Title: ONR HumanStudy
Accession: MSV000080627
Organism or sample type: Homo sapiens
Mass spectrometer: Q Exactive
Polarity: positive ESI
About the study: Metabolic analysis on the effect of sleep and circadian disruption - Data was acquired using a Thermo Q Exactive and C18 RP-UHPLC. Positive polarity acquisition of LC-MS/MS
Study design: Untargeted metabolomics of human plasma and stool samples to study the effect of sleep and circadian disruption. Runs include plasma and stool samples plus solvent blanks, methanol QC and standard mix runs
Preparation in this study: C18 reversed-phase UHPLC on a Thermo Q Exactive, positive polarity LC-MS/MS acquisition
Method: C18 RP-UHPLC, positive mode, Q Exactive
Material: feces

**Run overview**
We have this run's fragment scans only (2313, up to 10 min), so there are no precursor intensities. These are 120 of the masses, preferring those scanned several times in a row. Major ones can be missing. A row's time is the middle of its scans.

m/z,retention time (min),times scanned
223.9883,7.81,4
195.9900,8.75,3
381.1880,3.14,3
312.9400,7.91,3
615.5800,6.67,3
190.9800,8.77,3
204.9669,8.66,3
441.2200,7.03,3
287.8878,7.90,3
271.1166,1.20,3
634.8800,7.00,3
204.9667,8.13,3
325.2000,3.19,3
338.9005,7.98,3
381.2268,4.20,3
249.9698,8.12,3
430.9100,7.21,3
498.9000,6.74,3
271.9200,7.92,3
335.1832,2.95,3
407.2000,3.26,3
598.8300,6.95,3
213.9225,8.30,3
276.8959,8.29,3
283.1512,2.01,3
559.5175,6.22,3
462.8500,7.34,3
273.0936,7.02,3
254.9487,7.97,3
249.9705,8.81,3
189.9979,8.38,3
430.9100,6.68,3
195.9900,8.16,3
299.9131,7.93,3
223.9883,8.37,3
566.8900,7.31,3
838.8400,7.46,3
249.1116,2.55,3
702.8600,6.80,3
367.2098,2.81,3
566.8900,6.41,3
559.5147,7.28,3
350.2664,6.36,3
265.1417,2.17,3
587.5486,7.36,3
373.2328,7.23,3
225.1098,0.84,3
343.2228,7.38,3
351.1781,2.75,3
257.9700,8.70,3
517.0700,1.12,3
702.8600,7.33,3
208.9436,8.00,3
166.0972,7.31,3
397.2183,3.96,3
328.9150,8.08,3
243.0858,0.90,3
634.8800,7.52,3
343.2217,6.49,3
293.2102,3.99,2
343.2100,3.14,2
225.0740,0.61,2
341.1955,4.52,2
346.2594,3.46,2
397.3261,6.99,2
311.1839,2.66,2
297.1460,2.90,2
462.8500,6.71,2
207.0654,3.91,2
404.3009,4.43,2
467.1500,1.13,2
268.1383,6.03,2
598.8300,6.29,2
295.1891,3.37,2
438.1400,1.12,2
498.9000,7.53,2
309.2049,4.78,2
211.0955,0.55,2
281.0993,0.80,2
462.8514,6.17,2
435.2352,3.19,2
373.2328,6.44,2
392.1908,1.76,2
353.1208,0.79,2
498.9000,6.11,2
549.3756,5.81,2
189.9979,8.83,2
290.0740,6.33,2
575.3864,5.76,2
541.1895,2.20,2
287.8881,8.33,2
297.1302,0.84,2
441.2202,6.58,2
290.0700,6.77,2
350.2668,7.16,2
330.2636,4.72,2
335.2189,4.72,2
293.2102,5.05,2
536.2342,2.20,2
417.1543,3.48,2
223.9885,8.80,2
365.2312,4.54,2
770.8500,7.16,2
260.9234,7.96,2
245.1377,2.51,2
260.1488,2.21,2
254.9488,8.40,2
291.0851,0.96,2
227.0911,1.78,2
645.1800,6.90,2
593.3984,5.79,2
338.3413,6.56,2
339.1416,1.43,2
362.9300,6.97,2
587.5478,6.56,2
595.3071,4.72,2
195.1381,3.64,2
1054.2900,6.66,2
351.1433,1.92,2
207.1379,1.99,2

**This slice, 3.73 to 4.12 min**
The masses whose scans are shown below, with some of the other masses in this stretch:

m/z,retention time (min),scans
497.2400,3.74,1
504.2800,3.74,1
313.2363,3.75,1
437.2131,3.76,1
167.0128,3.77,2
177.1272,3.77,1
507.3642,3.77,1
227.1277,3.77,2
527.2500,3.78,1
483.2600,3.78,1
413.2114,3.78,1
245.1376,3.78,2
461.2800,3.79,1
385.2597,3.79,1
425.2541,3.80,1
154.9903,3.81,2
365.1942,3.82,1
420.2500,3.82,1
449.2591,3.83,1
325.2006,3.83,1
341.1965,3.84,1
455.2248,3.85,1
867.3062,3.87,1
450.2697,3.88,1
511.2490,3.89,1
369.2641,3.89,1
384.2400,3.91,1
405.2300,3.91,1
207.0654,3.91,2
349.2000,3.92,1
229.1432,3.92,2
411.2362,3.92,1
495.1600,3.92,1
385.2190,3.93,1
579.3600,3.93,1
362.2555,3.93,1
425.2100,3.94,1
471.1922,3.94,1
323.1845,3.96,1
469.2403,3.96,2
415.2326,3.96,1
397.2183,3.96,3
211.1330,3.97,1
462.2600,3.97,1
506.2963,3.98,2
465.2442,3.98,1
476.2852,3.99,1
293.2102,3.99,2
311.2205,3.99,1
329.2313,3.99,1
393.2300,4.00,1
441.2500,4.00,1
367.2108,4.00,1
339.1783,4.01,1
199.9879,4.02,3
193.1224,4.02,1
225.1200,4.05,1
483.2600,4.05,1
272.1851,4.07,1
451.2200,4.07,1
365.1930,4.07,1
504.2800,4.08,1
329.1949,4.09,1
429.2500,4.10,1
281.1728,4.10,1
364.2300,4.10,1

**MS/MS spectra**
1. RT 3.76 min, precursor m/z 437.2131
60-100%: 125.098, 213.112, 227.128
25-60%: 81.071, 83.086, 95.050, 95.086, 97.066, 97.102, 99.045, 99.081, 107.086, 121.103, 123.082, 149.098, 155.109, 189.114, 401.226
Fragments with one fitting formula: 107.086 C8H11+, 99.081 C6H11O+, 99.045 C5H7O2+, 97.102 C7H13+, 97.066 C6H9O+, 95.086 C7H11+, 95.050 C6H7O+, 83.086 C6H11+, 81.071 C6H9+.

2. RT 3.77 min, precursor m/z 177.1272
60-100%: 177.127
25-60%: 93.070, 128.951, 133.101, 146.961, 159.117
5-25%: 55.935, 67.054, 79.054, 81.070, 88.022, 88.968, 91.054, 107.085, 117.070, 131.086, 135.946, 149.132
Ion formula C12H17O+; adduct and structure open. Confidence 1.00.
Annotated peaks:
  67.054 = C5H7+ loss of C7H10O
  79.054 = C6H7+ loss of C6H10O
  81.070 = C6H9+ loss of C6H8O
  91.054 = C7H7+ loss of C5H10O
  93.070 = C7H9+ loss of C5H8O
  107.085 = C8H11+ loss of C4H6O
  117.070 = C9H9+ loss of C3H8O
  131.086 = C10H11+ loss of C2H6O
  133.101 = C10H13+ loss of C2H4O
  149.132 = C11H17+ loss of CO
  159.117 = C12H15+ loss of H2O
  177.127 = precursor

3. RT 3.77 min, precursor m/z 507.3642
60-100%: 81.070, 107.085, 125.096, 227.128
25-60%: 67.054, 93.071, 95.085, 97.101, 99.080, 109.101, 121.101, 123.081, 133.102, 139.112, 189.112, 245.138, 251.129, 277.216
Tentative composition C30H51O6+. A better scan would help confirm this. Confidence 0.76.
Annotated peaks:
  67.054 = C5H7+
  81.070 = C6H9+
  93.071 = C7H9+
  95.085 = C7H11+
  97.101 = C7H13+
  99.080 = C6H11O+
  107.085 = C8H11+
  109.101 = C8H13+
  121.101 = C9H13+
  133.102 = C10H13+
  139.112 = C9H15O+
  189.112 = C9H17O4+
  227.128 = C12H19O4+
  245.138 = C12H21O5+
  251.129 = C14H19O4+
  277.216 = C18H29O2+

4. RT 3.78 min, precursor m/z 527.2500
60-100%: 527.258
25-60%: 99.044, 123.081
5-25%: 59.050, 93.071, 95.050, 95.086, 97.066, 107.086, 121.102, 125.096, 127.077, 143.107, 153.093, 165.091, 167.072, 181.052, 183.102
Fragments with one fitting formula: 121.102 C9H13+, 107.086 C8H11+, 97.066 C6H9O+, 95.086 C7H11+, 95.050 C6H7O+, 93.071 C7H9+, 59.050 C3H7O+.

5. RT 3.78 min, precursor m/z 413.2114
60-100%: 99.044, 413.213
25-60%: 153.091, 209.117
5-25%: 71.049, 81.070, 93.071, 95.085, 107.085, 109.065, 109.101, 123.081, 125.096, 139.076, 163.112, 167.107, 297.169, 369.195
Formula candidates: C28H29O3+ 0.54. If C28H29O3+: assigned product ions: 209.117 C12H17O3+, 167.107 C10H15O2+, 163.112 C11H15O+, 153.091 C9H13O2+, 139.076 C8H11O2+, 109.101 C8H13+, 109.065 C7H9O+, 107.085 C8H11+, 99.044 C5H7O2+, 95.085 C7H11+, 93.071 C7H9+, 81.070 C6H9+, 71.049 C4H7O+.

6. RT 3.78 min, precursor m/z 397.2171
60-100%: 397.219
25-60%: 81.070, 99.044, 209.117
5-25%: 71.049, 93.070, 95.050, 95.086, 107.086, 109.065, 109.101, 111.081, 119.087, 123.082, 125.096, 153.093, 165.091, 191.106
Fragments with one fitting formula: 109.101 C8H13+, 107.086 C8H11+, 95.086 C7H11+, 95.050 C6H7O+, 93.070 C7H9+, 81.070 C6H9+.

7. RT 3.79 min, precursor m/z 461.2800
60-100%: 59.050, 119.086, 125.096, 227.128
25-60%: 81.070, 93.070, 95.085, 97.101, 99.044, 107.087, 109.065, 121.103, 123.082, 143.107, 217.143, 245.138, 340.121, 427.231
Fragments with one fitting formula: 119.086 C9H11+, 107.087 C8H11+, 97.101 C7H13+, 95.085 C7H11+, 93.070 C7H9+, 81.070 C6H9+, 59.050 C3H7O+.

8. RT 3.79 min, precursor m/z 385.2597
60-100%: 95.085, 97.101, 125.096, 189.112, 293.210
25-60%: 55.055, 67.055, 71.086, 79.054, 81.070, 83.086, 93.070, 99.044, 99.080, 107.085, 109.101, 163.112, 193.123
Tentative composition C21H37O6+. Confidence 0.74.
Annotated peaks:
  55.055 = C4H7+
  67.055 = C5H7+
  71.086 = C5H11+
  79.054 = C6H7+
  81.070 = C6H9+
  83.086 = C6H11+
  93.070 = C7H9+
  95.085 = C7H11+
  97.101 = C7H13+
  99.044 = C5H7O2+
  99.080 = C6H11O+
  107.085 = C8H11+
  109.101 = C8H13+
  163.112 = C11H15O+
  189.112 = C9H17O4+ loss of C12H20O2
  193.123 = C12H17O2+ loss of C9H20O4
  293.210 = C18H29O3+ loss of C3H8O3

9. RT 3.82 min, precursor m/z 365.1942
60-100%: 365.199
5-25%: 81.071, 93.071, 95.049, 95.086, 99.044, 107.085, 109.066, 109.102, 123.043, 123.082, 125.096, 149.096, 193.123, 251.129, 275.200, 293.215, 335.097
Tentative composition C20H29O6+. A better scan would help confirm this. Confidence 0.71.
Annotated peaks:
  81.071 = C6H9+
  93.071 = C7H9+
  95.049 = C6H7O+
  95.086 = C7H11+
  99.044 = C5H7O2+
  107.085 = C8H11+
  109.066 = C7H9O+
  109.102 = C8H13+
  123.043 = C7H7O2+
  149.096 = C10H13O+
  193.123 = C12H17O2+ loss of C8H12O4
  251.129 = C14H19O4+ loss of C6H10O2
  275.200 = C18H27O2+ loss of C2H2O4
  365.199 = precursor

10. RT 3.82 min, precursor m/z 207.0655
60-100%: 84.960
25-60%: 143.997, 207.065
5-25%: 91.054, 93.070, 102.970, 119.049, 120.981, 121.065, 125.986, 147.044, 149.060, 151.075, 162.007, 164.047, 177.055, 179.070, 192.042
Tentative composition C11H11O4+. Much of the strong signal is not assigned to this ion.

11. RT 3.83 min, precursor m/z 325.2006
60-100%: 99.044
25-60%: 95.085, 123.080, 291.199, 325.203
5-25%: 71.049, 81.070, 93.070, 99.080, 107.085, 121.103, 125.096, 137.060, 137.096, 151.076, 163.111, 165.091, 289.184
Ion C18H29O5+, likely [M+H]+ of C18H28O5; structure open. Confidence 0.85.
Annotated peaks:
  71.049 = C4H7O+
  81.070 = C6H9+
  93.070 = C7H9+
  95.085 = C7H11+
  99.044 = C5H7O2+
  99.080 = C6H11O+
  107.085 = C8H11+
  137.060 = C8H9O2+ loss of C10H20O3
  137.096 = C9H13O+ loss of C9H16O4
  151.076 = C9H11O2+ loss of C9H18O3
  163.111 = C11H15O+ loss of C7H14O4
  165.091 = C10H13O2+ loss of C8H16O3
  325.203 = precursor
Structure candidates for C18H28O5 [M+H]+, most likely first:
  Hymeglusin, CC(=CC(=O)O)C=C(C)CC(C)CCCCC1OC(=O)C1CO, p=0.09
  CC12CC3OCCCC3OC1CC1OC3CCCOC3CC1O2, p=0.05
  not listed, p=0.86

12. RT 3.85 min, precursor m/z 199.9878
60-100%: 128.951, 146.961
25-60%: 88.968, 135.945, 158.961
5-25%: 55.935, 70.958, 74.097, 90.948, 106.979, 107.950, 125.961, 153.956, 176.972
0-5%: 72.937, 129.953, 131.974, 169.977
Likely inorganic or metal-containing ion. Confidence 0.80.

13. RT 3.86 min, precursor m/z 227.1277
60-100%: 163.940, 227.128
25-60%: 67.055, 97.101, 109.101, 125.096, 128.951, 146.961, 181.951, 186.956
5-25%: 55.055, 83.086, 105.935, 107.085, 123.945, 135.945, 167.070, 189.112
Ion formula C12H19O4+; adduct and structure open. A better scan would help confirm this.

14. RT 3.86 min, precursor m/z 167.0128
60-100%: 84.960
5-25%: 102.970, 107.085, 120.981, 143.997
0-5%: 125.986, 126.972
Likely inorganic or metal-containing ion. Confidence 0.80.

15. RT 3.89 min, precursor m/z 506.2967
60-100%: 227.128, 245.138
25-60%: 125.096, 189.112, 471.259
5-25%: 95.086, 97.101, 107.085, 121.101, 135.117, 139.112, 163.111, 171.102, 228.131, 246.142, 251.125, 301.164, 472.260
Tentative composition C24H44NO10+. Confidence 0.81.
Annotated peaks:
  95.086 = C7H11+
  97.101 = C7H13+
  107.085 = C8H11+
  121.101 = C9H13+
  135.117 = C10H15+
  139.112 = C9H15O+
  163.111 = C11H15O+
  171.102 = C9H15O3+
  189.112 = C9H17O4+
  227.128 = C12H19O4+
  245.138 = C12H21O5+
  301.164 = C15H25O6+
  471.259 = C24H39O9+ loss of H2O + NH3

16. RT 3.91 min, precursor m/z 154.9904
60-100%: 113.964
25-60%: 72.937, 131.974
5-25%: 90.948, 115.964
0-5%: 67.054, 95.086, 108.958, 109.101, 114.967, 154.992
Likely inorganic or metal-containing ion. Confidence 0.80.

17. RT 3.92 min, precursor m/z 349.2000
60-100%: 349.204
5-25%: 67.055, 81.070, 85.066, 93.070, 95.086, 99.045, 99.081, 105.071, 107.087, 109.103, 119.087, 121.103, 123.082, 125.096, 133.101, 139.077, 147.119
Fragments with one fitting formula: 133.101 C10H13+, 107.087 C8H11+, 105.071 C8H9+, 99.081 C6H11O+, 99.045 C5H7O2+, 95.086 C7H11+, 93.070 C7H9+, 85.066 C5H9O+, 81.070 C6H9+, 67.055 C5H7+.

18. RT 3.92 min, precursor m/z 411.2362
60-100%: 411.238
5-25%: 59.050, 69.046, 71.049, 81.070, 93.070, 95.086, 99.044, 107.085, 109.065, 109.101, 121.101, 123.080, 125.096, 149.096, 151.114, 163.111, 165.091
Ion formula C22H35O7+; adduct and structure open. A better scan would help confirm this. Confidence 0.94.
Annotated peaks:
  59.050 = C3H7O+
  71.049 = C4H7O+
  81.070 = C6H9+
  93.070 = C7H9+
  95.086 = C7H11+
  99.044 = C5H7O2+
  107.085 = C8H11+
  109.065 = C7H9O+
  109.101 = C8H13+
  121.101 = C9H13+
  149.096 = C10H13O+
  163.111 = C11H15O+
  165.091 = C10H13O2+
  411.238 = precursor

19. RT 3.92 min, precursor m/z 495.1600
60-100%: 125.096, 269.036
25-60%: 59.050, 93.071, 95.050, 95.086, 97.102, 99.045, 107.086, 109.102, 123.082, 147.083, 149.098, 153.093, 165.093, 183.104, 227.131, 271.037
Fragments with one fitting formula: 109.102 C8H13+, 107.086 C8H11+, 99.045 C5H7O2+, 97.102 C7H13+, 95.086 C7H11+, 95.050 C6H7O+, 93.071 C7H9+, 59.050 C3H7O+.

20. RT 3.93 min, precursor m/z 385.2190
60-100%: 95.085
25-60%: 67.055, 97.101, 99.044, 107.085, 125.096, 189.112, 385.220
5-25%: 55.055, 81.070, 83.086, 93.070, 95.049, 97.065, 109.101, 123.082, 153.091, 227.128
Tentative composition C20H33O7+. Another ion of the same compound would help confirm this. Confidence 0.84.
Annotated peaks:
  55.055 = C4H7+
  67.055 = C5H7+
  81.070 = C6H9+
  83.086 = C6H11+
  93.070 = C7H9+
  95.049 = C6H7O+
  95.085 = C7H11+
  97.065 = C6H9O+
  97.101 = C7H13+
  99.044 = C5H7O2+
  107.085 = C8H11+
  109.101 = C8H13+
  153.091 = C9H13O2+
  189.112 = C9H17O4+ loss of C11H16O3
  227.128 = C12H19O4+ loss of C8H14O3
  385.220 = precursor

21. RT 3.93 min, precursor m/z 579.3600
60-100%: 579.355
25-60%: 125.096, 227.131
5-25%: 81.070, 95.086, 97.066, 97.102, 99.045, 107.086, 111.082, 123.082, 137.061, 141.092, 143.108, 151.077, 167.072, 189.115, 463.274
Fragments with one fitting formula: 143.108 C8H15O2+, 141.092 C8H13O2+, 111.082 C7H11O+, 107.086 C8H11+, 99.045 C5H7O2+, 97.102 C7H13+, 97.066 C6H9O+, 95.086 C7H11+, 81.070 C6H9+.

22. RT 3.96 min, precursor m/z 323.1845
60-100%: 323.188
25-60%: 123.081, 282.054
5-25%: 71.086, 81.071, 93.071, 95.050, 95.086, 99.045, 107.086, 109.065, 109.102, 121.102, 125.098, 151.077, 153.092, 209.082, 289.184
Tentative composition C18H27O5+. Confidence 0.61.
Annotated peaks:
  71.086 = C5H11+
  81.071 = C6H9+
  93.071 = C7H9+
  95.050 = C6H7O+
  95.086 = C7H11+
  99.045 = C5H7O2+
  107.086 = C8H11+
  109.065 = C7H9O+
  109.102 = C8H13+
  121.102 = C9H13+
  153.092 = C9H13O2+ loss of C9H14O3
  209.082 = C11H13O4+ loss of C7H14O
  323.188 = precursor

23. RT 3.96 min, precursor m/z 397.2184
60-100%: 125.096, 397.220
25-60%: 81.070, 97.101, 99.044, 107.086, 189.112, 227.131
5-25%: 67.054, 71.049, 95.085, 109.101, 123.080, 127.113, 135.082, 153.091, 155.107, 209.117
Fragments with one fitting formula: 109.101 C8H13+, 107.086 C8H11+, 97.101 C7H13+, 95.085 C7H11+, 81.070 C6H9+, 67.054 C5H7+.

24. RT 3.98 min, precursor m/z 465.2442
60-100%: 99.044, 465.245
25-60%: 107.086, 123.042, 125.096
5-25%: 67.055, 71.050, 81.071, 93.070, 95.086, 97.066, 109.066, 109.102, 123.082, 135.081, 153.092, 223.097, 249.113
Ion C23H38NaO8+, likely [M+Na]+ of C23H38O8; structure open. Another ion of the same compound would help confirm this. Confidence 0.70.
Annotated peaks:
  67.055 = C5H7+
  71.050 = C4H7O+
  81.071 = C6H9+
  93.070 = C7H9+
  95.086 = C7H11+
  97.066 = C6H9O+
  99.044 = C5H7O2+
  107.086 = C8H11+
  109.066 = C7H9O+
  109.102 = C8H13+
  123.042 = C5H8NaO2+
  135.081 = C9H11O+
  223.097 = C12H15O4+
  249.113 = C14H17O4+
  465.245 = precursor

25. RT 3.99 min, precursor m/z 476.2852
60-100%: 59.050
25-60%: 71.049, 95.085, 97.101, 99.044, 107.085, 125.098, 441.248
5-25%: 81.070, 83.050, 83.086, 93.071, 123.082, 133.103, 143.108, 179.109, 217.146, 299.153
Ion C23H42NO9+, likely [M+NH4]+ of C23H38O9; structure open. A better scan would help confirm this. Confidence 0.71.
Annotated peaks:
  59.050 = C3H7O+
  71.049 = C4H7O+
  81.070 = C6H9+
  83.050 = C5H7O+
  83.086 = C6H11+
  93.071 = C7H9+
  95.085 = C7H11+
  97.101 = C7H13+
  99.044 = C5H7O2+
  107.085 = C8H11+
  441.248 = C23H37O8+ loss of H2O + NH3

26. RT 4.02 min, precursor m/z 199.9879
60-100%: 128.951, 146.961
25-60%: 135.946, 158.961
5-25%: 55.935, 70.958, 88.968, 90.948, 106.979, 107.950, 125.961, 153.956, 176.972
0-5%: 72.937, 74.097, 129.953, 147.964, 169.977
Likely inorganic or metal-containing ion. Confidence 0.80.

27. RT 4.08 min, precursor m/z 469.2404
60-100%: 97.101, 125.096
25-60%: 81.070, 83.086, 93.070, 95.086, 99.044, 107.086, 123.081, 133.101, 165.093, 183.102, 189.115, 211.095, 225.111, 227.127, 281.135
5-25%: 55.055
Fragments with one fitting formula: 133.101 C10H13+, 107.086 C8H11+, 97.101 C7H13+, 95.086 C7H11+, 93.070 C7H9+, 83.086 C6H11+, 81.070 C6H9+, 55.055 C4H7+.

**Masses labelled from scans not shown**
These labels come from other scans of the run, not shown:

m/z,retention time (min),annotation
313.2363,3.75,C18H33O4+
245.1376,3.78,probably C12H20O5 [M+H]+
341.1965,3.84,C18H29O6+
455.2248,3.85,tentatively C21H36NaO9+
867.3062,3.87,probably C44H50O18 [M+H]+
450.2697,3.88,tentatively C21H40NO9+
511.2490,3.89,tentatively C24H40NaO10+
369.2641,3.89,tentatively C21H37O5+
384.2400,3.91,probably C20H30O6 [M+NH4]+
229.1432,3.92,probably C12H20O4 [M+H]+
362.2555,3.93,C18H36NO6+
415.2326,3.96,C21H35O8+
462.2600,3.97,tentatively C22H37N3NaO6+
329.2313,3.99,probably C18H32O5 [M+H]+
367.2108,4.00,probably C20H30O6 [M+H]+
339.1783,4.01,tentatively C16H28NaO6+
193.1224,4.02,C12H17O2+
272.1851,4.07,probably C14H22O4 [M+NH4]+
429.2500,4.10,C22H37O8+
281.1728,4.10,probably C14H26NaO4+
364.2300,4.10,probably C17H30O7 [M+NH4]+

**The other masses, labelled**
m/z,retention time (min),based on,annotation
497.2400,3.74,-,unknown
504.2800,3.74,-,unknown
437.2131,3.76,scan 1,unknown
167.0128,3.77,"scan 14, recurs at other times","probably an inorganic or metal-containing ion (perhaps background, or a peak's tail)"
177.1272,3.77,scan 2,C12H17O+
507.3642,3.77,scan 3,tentatively C30H51O6+
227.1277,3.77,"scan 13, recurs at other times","probably C12H19O4+ (perhaps background, or a peak's tail)"
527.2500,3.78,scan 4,unknown
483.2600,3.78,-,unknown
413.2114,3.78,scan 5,unknown
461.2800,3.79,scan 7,unknown
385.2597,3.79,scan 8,tentatively C21H37O6+
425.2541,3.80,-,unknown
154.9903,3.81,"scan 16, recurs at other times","probably an inorganic or metal-containing ion (perhaps background, or a peak's tail)"
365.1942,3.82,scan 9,tentatively C20H29O6+
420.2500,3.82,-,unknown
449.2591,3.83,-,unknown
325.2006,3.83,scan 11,probably C18H28O5 [M+H]+
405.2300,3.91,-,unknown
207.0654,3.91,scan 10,tentatively C11H11O4+ (the spectrum may be mixed)
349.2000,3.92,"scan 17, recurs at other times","unknown (perhaps background, or a peak's tail)"
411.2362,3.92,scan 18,probably C22H35O7+
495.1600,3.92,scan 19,unknown
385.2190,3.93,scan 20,tentatively C20H33O7+
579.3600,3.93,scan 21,unknown
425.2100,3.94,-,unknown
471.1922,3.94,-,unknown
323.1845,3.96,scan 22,tentatively C18H27O5+
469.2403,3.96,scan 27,unknown
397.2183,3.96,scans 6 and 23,unknown
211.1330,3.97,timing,probably [M+H-H2O]+ of the molecule that gives 229.1432 (C12H20O4)
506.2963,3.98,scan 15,tentatively C24H44NO10+
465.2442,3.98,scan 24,probably C23H38O8 [M+Na]+
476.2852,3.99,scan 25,probably C23H38O9 [M+NH4]+
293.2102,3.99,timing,probably [M+H-2H2O]+ of the molecule that gives 329.2313 (C18H32O5)
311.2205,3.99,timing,probably [M+H-H2O]+ of the molecule that gives 329.2313 (C18H32O5)
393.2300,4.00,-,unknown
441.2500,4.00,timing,probably [M+H-H2O]+ of the molecule that gives 476.2852 (C23H38O9)
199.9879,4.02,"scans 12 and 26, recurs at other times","probably an inorganic or metal-containing ion (perhaps background, or a peak's tail)"
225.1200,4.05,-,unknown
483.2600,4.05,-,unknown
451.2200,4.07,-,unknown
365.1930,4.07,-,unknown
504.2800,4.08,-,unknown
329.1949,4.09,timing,probably [M+H-H2O]+ of the molecule that gives 364.2300 (C17H30O7)

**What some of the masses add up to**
- At 3.92 min, 2 masses probably come from one molecule, C12H20O4: 229.1432 [M+H]+ and 211.1330 [M+H-H2O]+.
- At 3.99 min, 2 masses probably come from one molecule, C23H38O9: 476.2852 [M+NH4]+ and 441.2500 [M+H-H2O]+.
- At 3.99 min, 3 masses probably come from one molecule, C18H32O5: 329.2313 [M+H]+, 311.2205 [M+H-H2O]+ and 293.2102 [M+H-2H2O]+.
- At 4.10 min, 2 masses probably come from one molecule, C17H30O7: 364.2300 [M+NH4]+ and 329.1949 [M+H-H2O]+.